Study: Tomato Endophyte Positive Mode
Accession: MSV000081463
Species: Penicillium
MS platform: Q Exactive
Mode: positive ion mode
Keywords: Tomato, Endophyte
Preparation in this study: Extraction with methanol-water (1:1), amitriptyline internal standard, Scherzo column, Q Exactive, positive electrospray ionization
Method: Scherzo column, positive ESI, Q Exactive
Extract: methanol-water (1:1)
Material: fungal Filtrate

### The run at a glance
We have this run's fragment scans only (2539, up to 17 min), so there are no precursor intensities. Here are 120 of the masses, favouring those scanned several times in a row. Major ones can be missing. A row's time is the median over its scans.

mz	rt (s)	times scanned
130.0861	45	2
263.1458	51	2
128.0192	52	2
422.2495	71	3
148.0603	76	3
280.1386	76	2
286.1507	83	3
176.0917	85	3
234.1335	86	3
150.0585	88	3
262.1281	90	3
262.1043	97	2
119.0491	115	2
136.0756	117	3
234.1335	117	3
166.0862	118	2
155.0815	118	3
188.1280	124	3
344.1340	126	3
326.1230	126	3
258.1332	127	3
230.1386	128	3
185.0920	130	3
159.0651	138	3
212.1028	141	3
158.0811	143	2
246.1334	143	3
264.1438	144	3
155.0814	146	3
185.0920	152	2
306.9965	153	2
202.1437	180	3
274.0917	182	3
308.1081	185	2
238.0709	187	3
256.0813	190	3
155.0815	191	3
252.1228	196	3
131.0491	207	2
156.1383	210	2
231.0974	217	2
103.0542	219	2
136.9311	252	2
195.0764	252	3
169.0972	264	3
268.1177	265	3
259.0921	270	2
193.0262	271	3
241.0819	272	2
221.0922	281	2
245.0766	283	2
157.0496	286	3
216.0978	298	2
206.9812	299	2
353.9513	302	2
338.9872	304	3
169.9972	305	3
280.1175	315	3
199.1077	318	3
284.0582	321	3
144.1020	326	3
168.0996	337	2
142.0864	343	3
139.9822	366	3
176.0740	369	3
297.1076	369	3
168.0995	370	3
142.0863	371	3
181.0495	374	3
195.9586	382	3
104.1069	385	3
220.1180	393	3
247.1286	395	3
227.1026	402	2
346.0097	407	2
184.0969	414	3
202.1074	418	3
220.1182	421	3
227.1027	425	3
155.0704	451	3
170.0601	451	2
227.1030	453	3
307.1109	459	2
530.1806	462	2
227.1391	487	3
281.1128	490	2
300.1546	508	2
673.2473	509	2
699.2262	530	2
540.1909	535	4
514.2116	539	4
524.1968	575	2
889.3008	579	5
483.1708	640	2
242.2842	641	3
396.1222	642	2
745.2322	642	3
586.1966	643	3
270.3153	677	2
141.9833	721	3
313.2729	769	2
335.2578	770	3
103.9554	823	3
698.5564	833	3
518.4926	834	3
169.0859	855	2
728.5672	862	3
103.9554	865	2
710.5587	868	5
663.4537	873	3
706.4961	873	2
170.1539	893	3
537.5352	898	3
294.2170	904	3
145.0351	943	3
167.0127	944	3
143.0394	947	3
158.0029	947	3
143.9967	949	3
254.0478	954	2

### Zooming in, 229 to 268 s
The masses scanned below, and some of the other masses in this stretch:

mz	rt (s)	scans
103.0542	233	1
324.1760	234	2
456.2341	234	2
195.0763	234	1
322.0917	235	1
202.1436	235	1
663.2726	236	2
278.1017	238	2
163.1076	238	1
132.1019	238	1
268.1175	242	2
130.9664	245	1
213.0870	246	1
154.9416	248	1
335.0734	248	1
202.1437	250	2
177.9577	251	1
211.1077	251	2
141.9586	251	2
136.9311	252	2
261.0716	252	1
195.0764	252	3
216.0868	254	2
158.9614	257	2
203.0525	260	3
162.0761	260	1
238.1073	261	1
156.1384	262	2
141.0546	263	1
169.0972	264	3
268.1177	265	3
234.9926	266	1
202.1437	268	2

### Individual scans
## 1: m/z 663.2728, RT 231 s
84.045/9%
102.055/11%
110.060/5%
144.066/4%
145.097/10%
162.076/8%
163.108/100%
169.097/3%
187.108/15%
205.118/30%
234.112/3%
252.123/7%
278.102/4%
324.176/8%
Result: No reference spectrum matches. Formula candidates: C27H43N4O15+ 0.20. Fragments with one fitting formula: 163.108 C6H15N2O3+, 162.076 C6H12NO4+, 145.097 C6H13N2O2+, 102.055 C4H8NO2+, 84.045 C4H6NO+.

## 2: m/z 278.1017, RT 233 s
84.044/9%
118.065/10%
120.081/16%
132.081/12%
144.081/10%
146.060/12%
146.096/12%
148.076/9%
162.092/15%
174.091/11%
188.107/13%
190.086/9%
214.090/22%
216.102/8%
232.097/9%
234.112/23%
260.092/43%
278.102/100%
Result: The ion is C14H16NO5+.
Structure candidates for C14H15NO5 [M+H]+, most likely first:
- CCCC1(O)C(=O)OCc2c1cc1n(c2=O)CCC1=O 9%
- CCC1(O)CC(=O)OCc2c1cc1n(c2=O)CCC1=O 4%
- CCC1(O)C(=O)OCc2c1cc1n(c2=O)CCCC1=O (in silico) 3%
- something else 84%
Peak formulas, by exact mass:
- 84.044 C4H6NO+
- 118.065 C8H8N+
- 120.081 C8H10N+
- 132.081 C9H10N+
- 144.081 C10H10N+
- 146.060 C9H8NO+
- 146.096 C10H12N+
- 148.076 C9H10NO+
- 162.092 C10H12NO+
- 174.091 C11H12NO+
- 188.107 C12H14NO+ (loss of C2H2O4)
- 190.086 C11H12NO2+ (loss of C3H4O3)
- 216.102 C13H14NO2+ (loss of CH2O3)
- 232.097 C13H14NO3+ (loss of CH2O2)
- 234.112 C13H16NO3+ (loss of CO2)
- 260.092 C14H14NO4+ (loss of H2O)
- 278.102 precursor

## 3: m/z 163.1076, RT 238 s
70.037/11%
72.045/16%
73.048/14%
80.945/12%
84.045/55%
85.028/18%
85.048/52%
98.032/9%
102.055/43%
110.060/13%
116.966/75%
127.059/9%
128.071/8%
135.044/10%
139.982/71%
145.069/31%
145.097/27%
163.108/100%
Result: Likely formula C6H14N2O3 ([M+H]+, ion C6H15N2O3+).

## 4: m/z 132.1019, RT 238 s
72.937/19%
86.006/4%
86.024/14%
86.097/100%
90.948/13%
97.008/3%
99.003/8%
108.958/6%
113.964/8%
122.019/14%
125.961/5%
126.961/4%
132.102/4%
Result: Likely formula C6H13NO2 ([M+H]+, ion C6H14NO2+). Likely class: Carboxylic acids and derivatives.
Structure candidates for C6H13NO2 [M+H]+, most likely first:
- Isoleucine, CCC(C)C(N)C(=O)O 30%
- Leucine, CC(C)CC(N)C(=O)O 6%
- something else 64%
Peak formulas, by exact mass:
- 86.097 C5H12N+ (loss of CH2O2)
- 132.102 precursor

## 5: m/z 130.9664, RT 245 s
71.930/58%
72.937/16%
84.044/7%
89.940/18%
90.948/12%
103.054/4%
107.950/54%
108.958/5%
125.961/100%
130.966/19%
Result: Likely inorganic or metal-containing ion.

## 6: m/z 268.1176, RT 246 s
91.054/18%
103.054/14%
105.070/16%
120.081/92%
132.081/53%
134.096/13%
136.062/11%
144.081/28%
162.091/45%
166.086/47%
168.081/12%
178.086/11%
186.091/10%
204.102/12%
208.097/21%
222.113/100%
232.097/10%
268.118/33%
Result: Likely formula C13H17NO5 ([M+H]+, ion C13H18NO5+). Likely class: Carboxylic acids and derivatives.
Peak formulas, by exact mass:
- 91.054 C7H7+
- 103.054 C8H7+
- 105.070 C8H9+
- 120.081 C8H10N+
- 132.081 C9H10N+
- 134.096 C9H12N+
- 144.081 C10H10N+
- 162.091 C10H12NO+
- 166.086 C9H12NO2+
- 168.081 C12H10N+
- 178.086 C10H12NO2+ (loss of C3H6O3)
- 186.091 C12H12NO+
- 204.102 C12H14NO2+ (loss of CH2O2 + H2O)
- 208.097 C11H14NO3+ (loss of C2H4O2)
- 222.113 C12H16NO3+ (loss of CH2O2)
- 232.097 C13H14NO3+ (loss of 2 H2O)
- 268.118 precursor

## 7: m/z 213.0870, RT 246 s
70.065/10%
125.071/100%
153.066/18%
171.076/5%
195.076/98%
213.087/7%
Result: [M+H]+ of C9H12N2O4; a weak lead is O=C(O)CC1NC(=O)C2CCCN2C1=O or something close to it.
Peak formulas, by exact mass:
- 70.065 C4H8N+
- 125.071 C6H9N2O+ (loss of C3H4O3)
- 153.066 C7H9N2O2+ (loss of C2H4O2)
- 171.076 C7H11N2O3+ (loss of C2H2O)
- 195.076 C9H11N2O3+ (loss of H2O)
- 213.087 precursor

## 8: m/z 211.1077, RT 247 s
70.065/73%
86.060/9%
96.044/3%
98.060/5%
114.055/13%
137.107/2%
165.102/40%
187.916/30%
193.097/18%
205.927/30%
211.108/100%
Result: [M+H]+ of C10H14N2O3; a weak lead is Cyclic-Pro-hyp, O=C1C2CC(O)CN2C(=O)C2CCCN12 or something close to it. Likely class: Carboxylic acids and derivatives.
Peak formulas, by exact mass:
- 70.065 C4H8N+
- 86.060 C4H8NO+
- 96.044 C5H6NO+
- 98.060 C5H8NO+
- 114.055 C5H8NO2+ (loss of C5H7NO)
- 165.102 C9H13N2O+ (loss of CH2O2)
- 193.097 C10H13N2O2+ (loss of H2O)
- 211.108 precursor

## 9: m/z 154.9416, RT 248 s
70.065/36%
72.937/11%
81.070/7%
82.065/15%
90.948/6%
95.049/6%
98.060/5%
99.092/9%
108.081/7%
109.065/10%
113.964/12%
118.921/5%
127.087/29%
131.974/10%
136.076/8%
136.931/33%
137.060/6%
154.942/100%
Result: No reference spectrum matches. No formula scored well. Mass differences fit H2O to 136.931, 2 H2O to 118.921.

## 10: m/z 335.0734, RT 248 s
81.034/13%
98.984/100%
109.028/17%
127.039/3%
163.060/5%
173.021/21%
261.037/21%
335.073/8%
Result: Likely formula C9H19O11P ([M+H]+, ion C9H20O11P+).
Structure candidates for C9H19O11P [M+H]+, most likely first:
- Glycerylphosphoinositol, O=P(O)(OCC(O)CO)OC1C(O)C(O)C(O)C(O)C1O 39%
- O=P(O)(OCC(O)CO)OC1OC(CO)C(O)C(O)C1O 4%
- O=P(O)(OC(CO)CO)OC1C(O)C(O)C(O)C(O)C1O (in silico) 3%
- something else 54%
Peak formulas, by exact mass:
- 81.034 C5H5O+
- 98.984 H4O4P+
- 109.028 C6H5O2+
- 163.060 C6H11O5+
- 173.021 C3H10O6P+
- 261.037 C6H14O9P+ (loss of C3H6O2)
- 335.073 precursor

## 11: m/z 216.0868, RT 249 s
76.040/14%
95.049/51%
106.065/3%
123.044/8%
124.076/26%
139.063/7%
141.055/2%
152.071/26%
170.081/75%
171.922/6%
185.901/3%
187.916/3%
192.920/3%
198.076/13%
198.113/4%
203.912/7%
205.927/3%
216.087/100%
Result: Likely formula C9H13NO5 ([M+H]+, ion C9H14NO5+).
Peak formulas, by exact mass:
- 76.040 C2H6NO2+
- 95.049 C6H7O+
- 106.065 C7H8N+
- 123.044 C7H7O2+ (loss of C2H7NO3)
- 124.076 C7H10NO+ (loss of C2H4O4)
- 152.071 C8H10NO2+ (loss of CH2O2 + H2O)
- 170.081 C8H12NO3+ (loss of CH2O2)
- 198.076 C9H12NO4+ (loss of H2O)
- 216.087 precursor

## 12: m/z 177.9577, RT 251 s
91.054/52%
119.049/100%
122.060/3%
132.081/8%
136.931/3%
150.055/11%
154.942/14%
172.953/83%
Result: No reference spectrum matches. No formula scored well.

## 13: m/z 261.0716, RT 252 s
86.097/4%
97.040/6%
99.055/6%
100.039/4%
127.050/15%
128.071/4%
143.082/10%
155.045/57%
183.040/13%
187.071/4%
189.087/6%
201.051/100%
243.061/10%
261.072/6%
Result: Likely formula C9H12N2O7 ([M+H]+, ion C9H13N2O7+). Likely class: Carboxylic acids and derivatives.
Structure candidates for C9H12N2O7 [M+H]+, most likely first:
- Anhydroaspergillomarasmine B, O=C(O)CC(C(=O)O)N1CC(C(=O)O)NCC1=O 15%
- something else 85%
Peak formulas, by exact mass:
- 97.040 C4H5N2O+
- 99.055 C4H7N2O+
- 100.039 C4H6NO2+
- 127.050 C5H7N2O2+
- 128.071 C6H10NO2+
- 143.082 C6H11N2O2+
- 155.045 C6H7N2O3+
- 183.040 C7H7N2O4+ (loss of C2H6O3)
- 187.071 C7H11N2O4+ (loss of C2H2O3)
- 189.087 C7H13N2O4+ (loss of C2O3)
- 201.051 C7H9N2O5+ (loss of C2H4O2)
- 243.061 C9H11N2O6+ (loss of H2O)
- 261.072 precursor

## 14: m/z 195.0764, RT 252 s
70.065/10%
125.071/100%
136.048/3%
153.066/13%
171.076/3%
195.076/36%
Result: The ion is C9H11N2O3+.
Peak formulas, by exact mass:
- 70.065 C4H8N+
- 125.071 C6H9N2O+ (loss of C3H2O2)
- 153.066 C7H9N2O2+ (loss of C2H2O)
- 195.076 precursor

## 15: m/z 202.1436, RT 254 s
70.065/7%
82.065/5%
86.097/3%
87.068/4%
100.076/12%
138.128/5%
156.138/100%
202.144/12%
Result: Likely formula C10H19NO3 ([M+H]+, ion C10H20NO3+). Likely class: Carboxylic acids and derivatives.
Structure candidates for C10H19NO3 [M+H]+, most likely first:
- CC(=O)C(C)NC(CC(C)C)C(=O)O (in silico) 8%
- CCC(C)C(NC(C)C(C)=O)C(=O)O (in silico) 7%
- something else 85%
Peak formulas, by exact mass:
- 70.065 C4H8N+
- 82.065 C5H8N+
- 100.076 C5H10NO+
- 138.128 C9H16N+ (loss of CH2O2 + H2O)
- 156.138 C9H18NO+ (loss of CH2O2)
- 202.144 precursor

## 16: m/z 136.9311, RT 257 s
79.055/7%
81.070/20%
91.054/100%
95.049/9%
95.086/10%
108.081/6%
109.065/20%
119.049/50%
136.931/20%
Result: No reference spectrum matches. No formula scored well.

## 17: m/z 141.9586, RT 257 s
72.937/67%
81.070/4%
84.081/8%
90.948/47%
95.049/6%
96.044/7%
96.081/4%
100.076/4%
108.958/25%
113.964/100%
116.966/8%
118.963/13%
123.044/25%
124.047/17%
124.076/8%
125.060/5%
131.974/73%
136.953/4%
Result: Likely inorganic or metal-containing ion.

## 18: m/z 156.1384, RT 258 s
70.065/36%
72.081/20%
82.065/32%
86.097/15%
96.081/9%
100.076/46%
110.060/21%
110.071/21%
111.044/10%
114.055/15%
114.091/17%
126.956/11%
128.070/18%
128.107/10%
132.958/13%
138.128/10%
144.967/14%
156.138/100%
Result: The ion is C9H18NO+.
Peak formulas, by exact mass:
- 70.065 C4H8N+ (loss of C5H10O)
- 72.081 C4H10N+ (loss of C5H8O)
- 82.065 C5H8N+ (loss of C4H10O)
- 86.097 C5H12N+ (loss of C4H6O)
- 96.081 C6H10N+ (loss of C3H8O)
- 100.076 C5H10NO+ (loss of C4H8)
- 114.091 C6H12NO+ (loss of C3H6)
- 128.107 C7H14NO+ (loss of C2H4)
- 138.128 C9H16N+ (loss of H2O)
- 156.138 precursor

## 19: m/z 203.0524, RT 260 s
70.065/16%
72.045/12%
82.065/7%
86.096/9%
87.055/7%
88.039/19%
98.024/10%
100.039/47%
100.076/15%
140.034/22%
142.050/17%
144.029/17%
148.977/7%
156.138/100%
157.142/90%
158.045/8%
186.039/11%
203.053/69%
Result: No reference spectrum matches. No formula scored well. Fragments with one fitting formula: 158.045 C6H8NO4+, 144.029 C5H6NO4+, 100.039 C4H6NO2+, 98.024 C4H4NO2+, 87.055 C3H7N2O+, 82.065 C5H8N+, 72.045 C3H6NO+.

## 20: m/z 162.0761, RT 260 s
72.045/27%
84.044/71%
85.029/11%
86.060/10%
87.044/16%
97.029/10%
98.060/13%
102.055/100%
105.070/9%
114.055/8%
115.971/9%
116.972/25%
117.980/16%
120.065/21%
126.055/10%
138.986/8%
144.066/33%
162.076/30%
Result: The ion is C6H12NO4+.
Peak formulas, by exact mass:
- 72.045 C3H6NO+ (loss of C3H6O3)
- 84.044 C4H6NO+ (loss of C2H6O3)
- 85.029 C4H5O2+ (loss of C2H7NO2)
- 86.060 C4H8NO+ (loss of C2H4O3)
- 87.044 C4H7O2+ (loss of C2H5NO2)
- 97.029 C5H5O2+
- 98.060 C5H8NO+ (loss of CH2O2 + H2O)
- 102.055 C4H8NO2+ (loss of C2H4O2)
- 114.055 C5H8NO2+ (loss of CH4O2)
- 120.065 C4H10NO3+ (loss of C2H2O)
- 126.055 C6H8NO2+ (loss of 2 H2O)
- 144.066 C6H10NO3+ (loss of H2O)
- 162.076 precursor

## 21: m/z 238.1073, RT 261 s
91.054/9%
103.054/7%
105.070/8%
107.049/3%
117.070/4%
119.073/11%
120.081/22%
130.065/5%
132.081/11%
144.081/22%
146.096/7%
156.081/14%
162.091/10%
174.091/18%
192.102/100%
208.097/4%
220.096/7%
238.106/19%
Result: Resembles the [M+H]+ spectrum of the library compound (O=C(O)C(Cc1ccccc1)NCC(O)CO, m/z 240.1230); the precursor differs by -H2. Formula C12H15NO4, [M+H]+. Treat the relationship as a lead only.
Peak formulas, by exact mass:
- 91.054 C7H7+
- 103.054 C8H7+
- 105.070 C8H9+
- 120.081 C8H10N+
- 130.065 C9H8N+
- 132.081 C9H10N+
- 144.081 C10H10N+ (loss of C2H6O4)
- 146.096 C10H12N+ (loss of C2H4O4)
- 156.081 C11H10N+
- 174.091 C11H12NO+ (loss of CH2O2 + H2O)
- 192.102 C11H14NO2+ (loss of CH2O2)
- 220.096 C12H14NO3+ (loss of H2O)
- 238.106 precursor

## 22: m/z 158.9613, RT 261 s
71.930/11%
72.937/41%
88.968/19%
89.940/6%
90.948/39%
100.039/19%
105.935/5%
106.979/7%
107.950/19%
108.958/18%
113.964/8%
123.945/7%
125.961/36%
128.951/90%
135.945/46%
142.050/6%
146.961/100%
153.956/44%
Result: Likely salt cluster ion.

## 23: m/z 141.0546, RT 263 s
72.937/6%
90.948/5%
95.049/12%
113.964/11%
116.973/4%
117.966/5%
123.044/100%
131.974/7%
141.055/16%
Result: The ion is C7H9O3+. Possibly formed in the source.
Peak formulas, by exact mass:
- 95.049 C6H7O+ (loss of CH2O2)
- 123.044 C7H7O2+ (loss of H2O)
- 141.055 precursor

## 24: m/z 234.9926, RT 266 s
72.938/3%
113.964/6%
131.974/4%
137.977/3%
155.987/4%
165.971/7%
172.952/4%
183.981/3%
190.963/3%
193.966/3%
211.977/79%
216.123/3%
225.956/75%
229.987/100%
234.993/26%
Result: Likely inorganic or metal-containing ion.

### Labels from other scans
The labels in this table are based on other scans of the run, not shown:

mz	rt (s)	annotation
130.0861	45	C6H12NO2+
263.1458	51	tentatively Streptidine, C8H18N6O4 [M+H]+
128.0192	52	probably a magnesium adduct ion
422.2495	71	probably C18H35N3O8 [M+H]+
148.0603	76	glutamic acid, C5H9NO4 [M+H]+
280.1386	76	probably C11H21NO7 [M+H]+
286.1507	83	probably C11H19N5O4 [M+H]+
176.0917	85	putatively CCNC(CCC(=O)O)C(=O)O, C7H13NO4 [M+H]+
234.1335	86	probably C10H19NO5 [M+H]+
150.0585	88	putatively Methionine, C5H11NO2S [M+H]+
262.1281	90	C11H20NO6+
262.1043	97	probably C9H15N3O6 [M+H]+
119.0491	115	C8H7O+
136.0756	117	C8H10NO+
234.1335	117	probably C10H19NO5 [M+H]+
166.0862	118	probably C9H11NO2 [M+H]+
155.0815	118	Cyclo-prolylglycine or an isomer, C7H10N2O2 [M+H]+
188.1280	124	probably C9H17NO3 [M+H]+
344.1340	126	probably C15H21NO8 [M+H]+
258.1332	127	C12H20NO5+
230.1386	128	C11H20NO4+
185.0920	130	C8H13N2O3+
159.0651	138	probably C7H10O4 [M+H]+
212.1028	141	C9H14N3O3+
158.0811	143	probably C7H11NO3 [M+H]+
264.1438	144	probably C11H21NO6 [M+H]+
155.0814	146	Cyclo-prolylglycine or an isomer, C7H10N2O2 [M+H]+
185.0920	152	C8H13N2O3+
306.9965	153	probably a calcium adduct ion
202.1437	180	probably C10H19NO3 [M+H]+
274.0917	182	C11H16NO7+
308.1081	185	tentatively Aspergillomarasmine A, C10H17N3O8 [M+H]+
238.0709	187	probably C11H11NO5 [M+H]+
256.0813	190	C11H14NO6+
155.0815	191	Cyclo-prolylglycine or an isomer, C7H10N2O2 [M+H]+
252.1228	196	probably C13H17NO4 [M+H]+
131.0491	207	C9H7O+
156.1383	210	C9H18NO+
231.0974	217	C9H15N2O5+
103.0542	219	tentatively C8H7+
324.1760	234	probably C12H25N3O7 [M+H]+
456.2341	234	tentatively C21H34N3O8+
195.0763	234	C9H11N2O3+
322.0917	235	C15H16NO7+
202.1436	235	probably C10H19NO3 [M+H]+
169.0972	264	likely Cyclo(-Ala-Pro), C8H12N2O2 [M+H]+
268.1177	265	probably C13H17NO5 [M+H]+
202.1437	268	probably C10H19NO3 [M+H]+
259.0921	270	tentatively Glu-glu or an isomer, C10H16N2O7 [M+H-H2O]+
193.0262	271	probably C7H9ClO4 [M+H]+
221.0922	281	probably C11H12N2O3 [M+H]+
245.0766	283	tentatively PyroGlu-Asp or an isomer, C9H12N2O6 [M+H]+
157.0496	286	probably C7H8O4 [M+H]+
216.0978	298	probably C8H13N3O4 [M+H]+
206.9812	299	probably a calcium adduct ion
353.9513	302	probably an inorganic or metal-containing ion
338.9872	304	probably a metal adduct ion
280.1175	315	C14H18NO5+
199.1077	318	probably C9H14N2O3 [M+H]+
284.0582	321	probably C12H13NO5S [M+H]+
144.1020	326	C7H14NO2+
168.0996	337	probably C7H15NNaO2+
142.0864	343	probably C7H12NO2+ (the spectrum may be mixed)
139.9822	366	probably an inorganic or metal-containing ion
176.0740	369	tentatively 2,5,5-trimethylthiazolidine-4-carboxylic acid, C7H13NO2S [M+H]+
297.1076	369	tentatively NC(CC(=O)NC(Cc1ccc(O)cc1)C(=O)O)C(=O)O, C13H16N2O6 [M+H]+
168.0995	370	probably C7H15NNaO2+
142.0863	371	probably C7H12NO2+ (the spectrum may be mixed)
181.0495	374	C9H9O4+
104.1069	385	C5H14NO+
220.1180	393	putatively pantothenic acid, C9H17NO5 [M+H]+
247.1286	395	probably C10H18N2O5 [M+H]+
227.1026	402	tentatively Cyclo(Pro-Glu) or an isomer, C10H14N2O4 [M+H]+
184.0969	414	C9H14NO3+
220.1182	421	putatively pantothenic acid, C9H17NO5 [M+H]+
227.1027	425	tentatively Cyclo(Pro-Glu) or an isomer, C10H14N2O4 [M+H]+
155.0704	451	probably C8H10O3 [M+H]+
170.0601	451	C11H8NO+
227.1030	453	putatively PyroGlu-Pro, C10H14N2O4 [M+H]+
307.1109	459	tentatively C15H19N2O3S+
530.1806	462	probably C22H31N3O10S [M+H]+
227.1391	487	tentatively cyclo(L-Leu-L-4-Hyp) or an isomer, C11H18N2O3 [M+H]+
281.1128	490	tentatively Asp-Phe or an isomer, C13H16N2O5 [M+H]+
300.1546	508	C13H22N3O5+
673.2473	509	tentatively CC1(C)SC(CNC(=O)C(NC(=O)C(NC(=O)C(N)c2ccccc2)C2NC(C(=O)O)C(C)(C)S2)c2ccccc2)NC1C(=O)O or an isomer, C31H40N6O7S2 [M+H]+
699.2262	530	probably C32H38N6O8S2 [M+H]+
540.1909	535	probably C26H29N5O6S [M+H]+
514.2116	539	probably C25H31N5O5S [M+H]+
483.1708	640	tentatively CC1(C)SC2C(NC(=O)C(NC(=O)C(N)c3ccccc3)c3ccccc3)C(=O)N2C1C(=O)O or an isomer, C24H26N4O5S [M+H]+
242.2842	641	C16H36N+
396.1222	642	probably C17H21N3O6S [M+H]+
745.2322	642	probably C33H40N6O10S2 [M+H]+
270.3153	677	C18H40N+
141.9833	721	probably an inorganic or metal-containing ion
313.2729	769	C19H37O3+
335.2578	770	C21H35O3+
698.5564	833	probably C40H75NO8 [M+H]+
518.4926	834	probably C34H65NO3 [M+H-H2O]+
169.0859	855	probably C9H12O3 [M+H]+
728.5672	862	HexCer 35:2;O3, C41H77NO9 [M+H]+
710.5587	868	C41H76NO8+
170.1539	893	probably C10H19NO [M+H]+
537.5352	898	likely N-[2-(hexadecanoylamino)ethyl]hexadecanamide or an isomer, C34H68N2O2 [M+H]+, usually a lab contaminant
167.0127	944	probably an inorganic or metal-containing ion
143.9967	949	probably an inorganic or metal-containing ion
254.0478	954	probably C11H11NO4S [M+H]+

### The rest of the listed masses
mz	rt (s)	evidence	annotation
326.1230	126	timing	probably [M+H-H2O]+ of the molecule that gives 344.1340 (C15H21NO8)
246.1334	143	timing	probably [M+H-H2O]+ of the molecule that gives 264.1438 (C11H21NO6)
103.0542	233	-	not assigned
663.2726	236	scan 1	not assigned
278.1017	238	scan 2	C14H16NO5+
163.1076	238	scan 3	probably C6H14N2O3 [M+H]+
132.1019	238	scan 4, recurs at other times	probably C6H13NO2 [M+H]+ (perhaps background, or a peak's tail)
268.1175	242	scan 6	probably C13H17NO5 [M+H]+
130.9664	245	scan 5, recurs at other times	probably an inorganic or metal-containing ion (perhaps background, or a peak's tail)
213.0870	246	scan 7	tentatively O=C(O)CC1NC(=O)C2CCCN2C1=O or an isomer, C9H12N2O4 [M+H]+
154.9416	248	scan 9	not assigned
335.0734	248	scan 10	probably C9H19O11P [M+H]+
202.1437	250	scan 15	probably C10H19NO3 [M+H]+
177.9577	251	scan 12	not assigned
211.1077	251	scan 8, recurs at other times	tentatively Cyclic-Pro-hyp or an isomer, C10H14N2O3 [M+H]+ (perhaps background, or a peak's tail)
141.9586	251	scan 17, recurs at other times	probably an inorganic or metal-containing ion (perhaps background, or a peak's tail)
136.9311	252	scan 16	not assigned
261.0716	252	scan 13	probably C9H12N2O7 [M+H]+
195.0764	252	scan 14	C9H11N2O3+
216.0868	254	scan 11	probably C9H13NO5 [M+H]+
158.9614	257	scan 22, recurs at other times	probably a salt cluster ion (perhaps background, or a peak's tail)
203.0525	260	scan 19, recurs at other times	not assigned (perhaps background, or a peak's tail)
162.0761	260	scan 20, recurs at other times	C6H12NO4+ (perhaps background, or a peak's tail)
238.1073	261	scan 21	probably C12H15NO4 [M+H]+
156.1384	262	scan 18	C9H18NO+
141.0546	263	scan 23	probably C7H9O3+
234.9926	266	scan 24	probably an inorganic or metal-containing ion
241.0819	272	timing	probably [M+H-2H2O]+ of the molecule that gives 259.0921 (tentatively Glu-glu or an isomer)
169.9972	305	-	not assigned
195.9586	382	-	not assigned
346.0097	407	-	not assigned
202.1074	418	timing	probably [M+H-H2O]+ of the molecule that gives 220.1182 (putatively pantothenic acid)
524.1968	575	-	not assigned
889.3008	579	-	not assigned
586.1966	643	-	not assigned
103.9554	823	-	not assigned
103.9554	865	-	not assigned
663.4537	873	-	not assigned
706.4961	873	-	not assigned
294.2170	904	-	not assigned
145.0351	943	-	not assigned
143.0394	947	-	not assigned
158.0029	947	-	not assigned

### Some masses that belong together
- At 126 s, 2 masses probably come from one molecule, C15H21NO8: 344.1340 [M+H]+ and 326.1230 [M+H-H2O]+.
- At 144 s, 2 masses probably come from one molecule, C11H21NO6: 264.1438 [M+H]+ and 246.1334 [M+H-H2O]+.
- At 270 s, 2 masses probably come from one molecule, tentatively Glu-glu or an isomer (C10H16N2O7): 259.0921 [M+H-H2O]+ and 241.0819 [M+H-2H2O]+.
- At 421 s, 2 masses probably come from one molecule, putatively pantothenic acid (C9H17NO5): 220.1182 [M+H]+ and 202.1074 [M+H-H2O]+.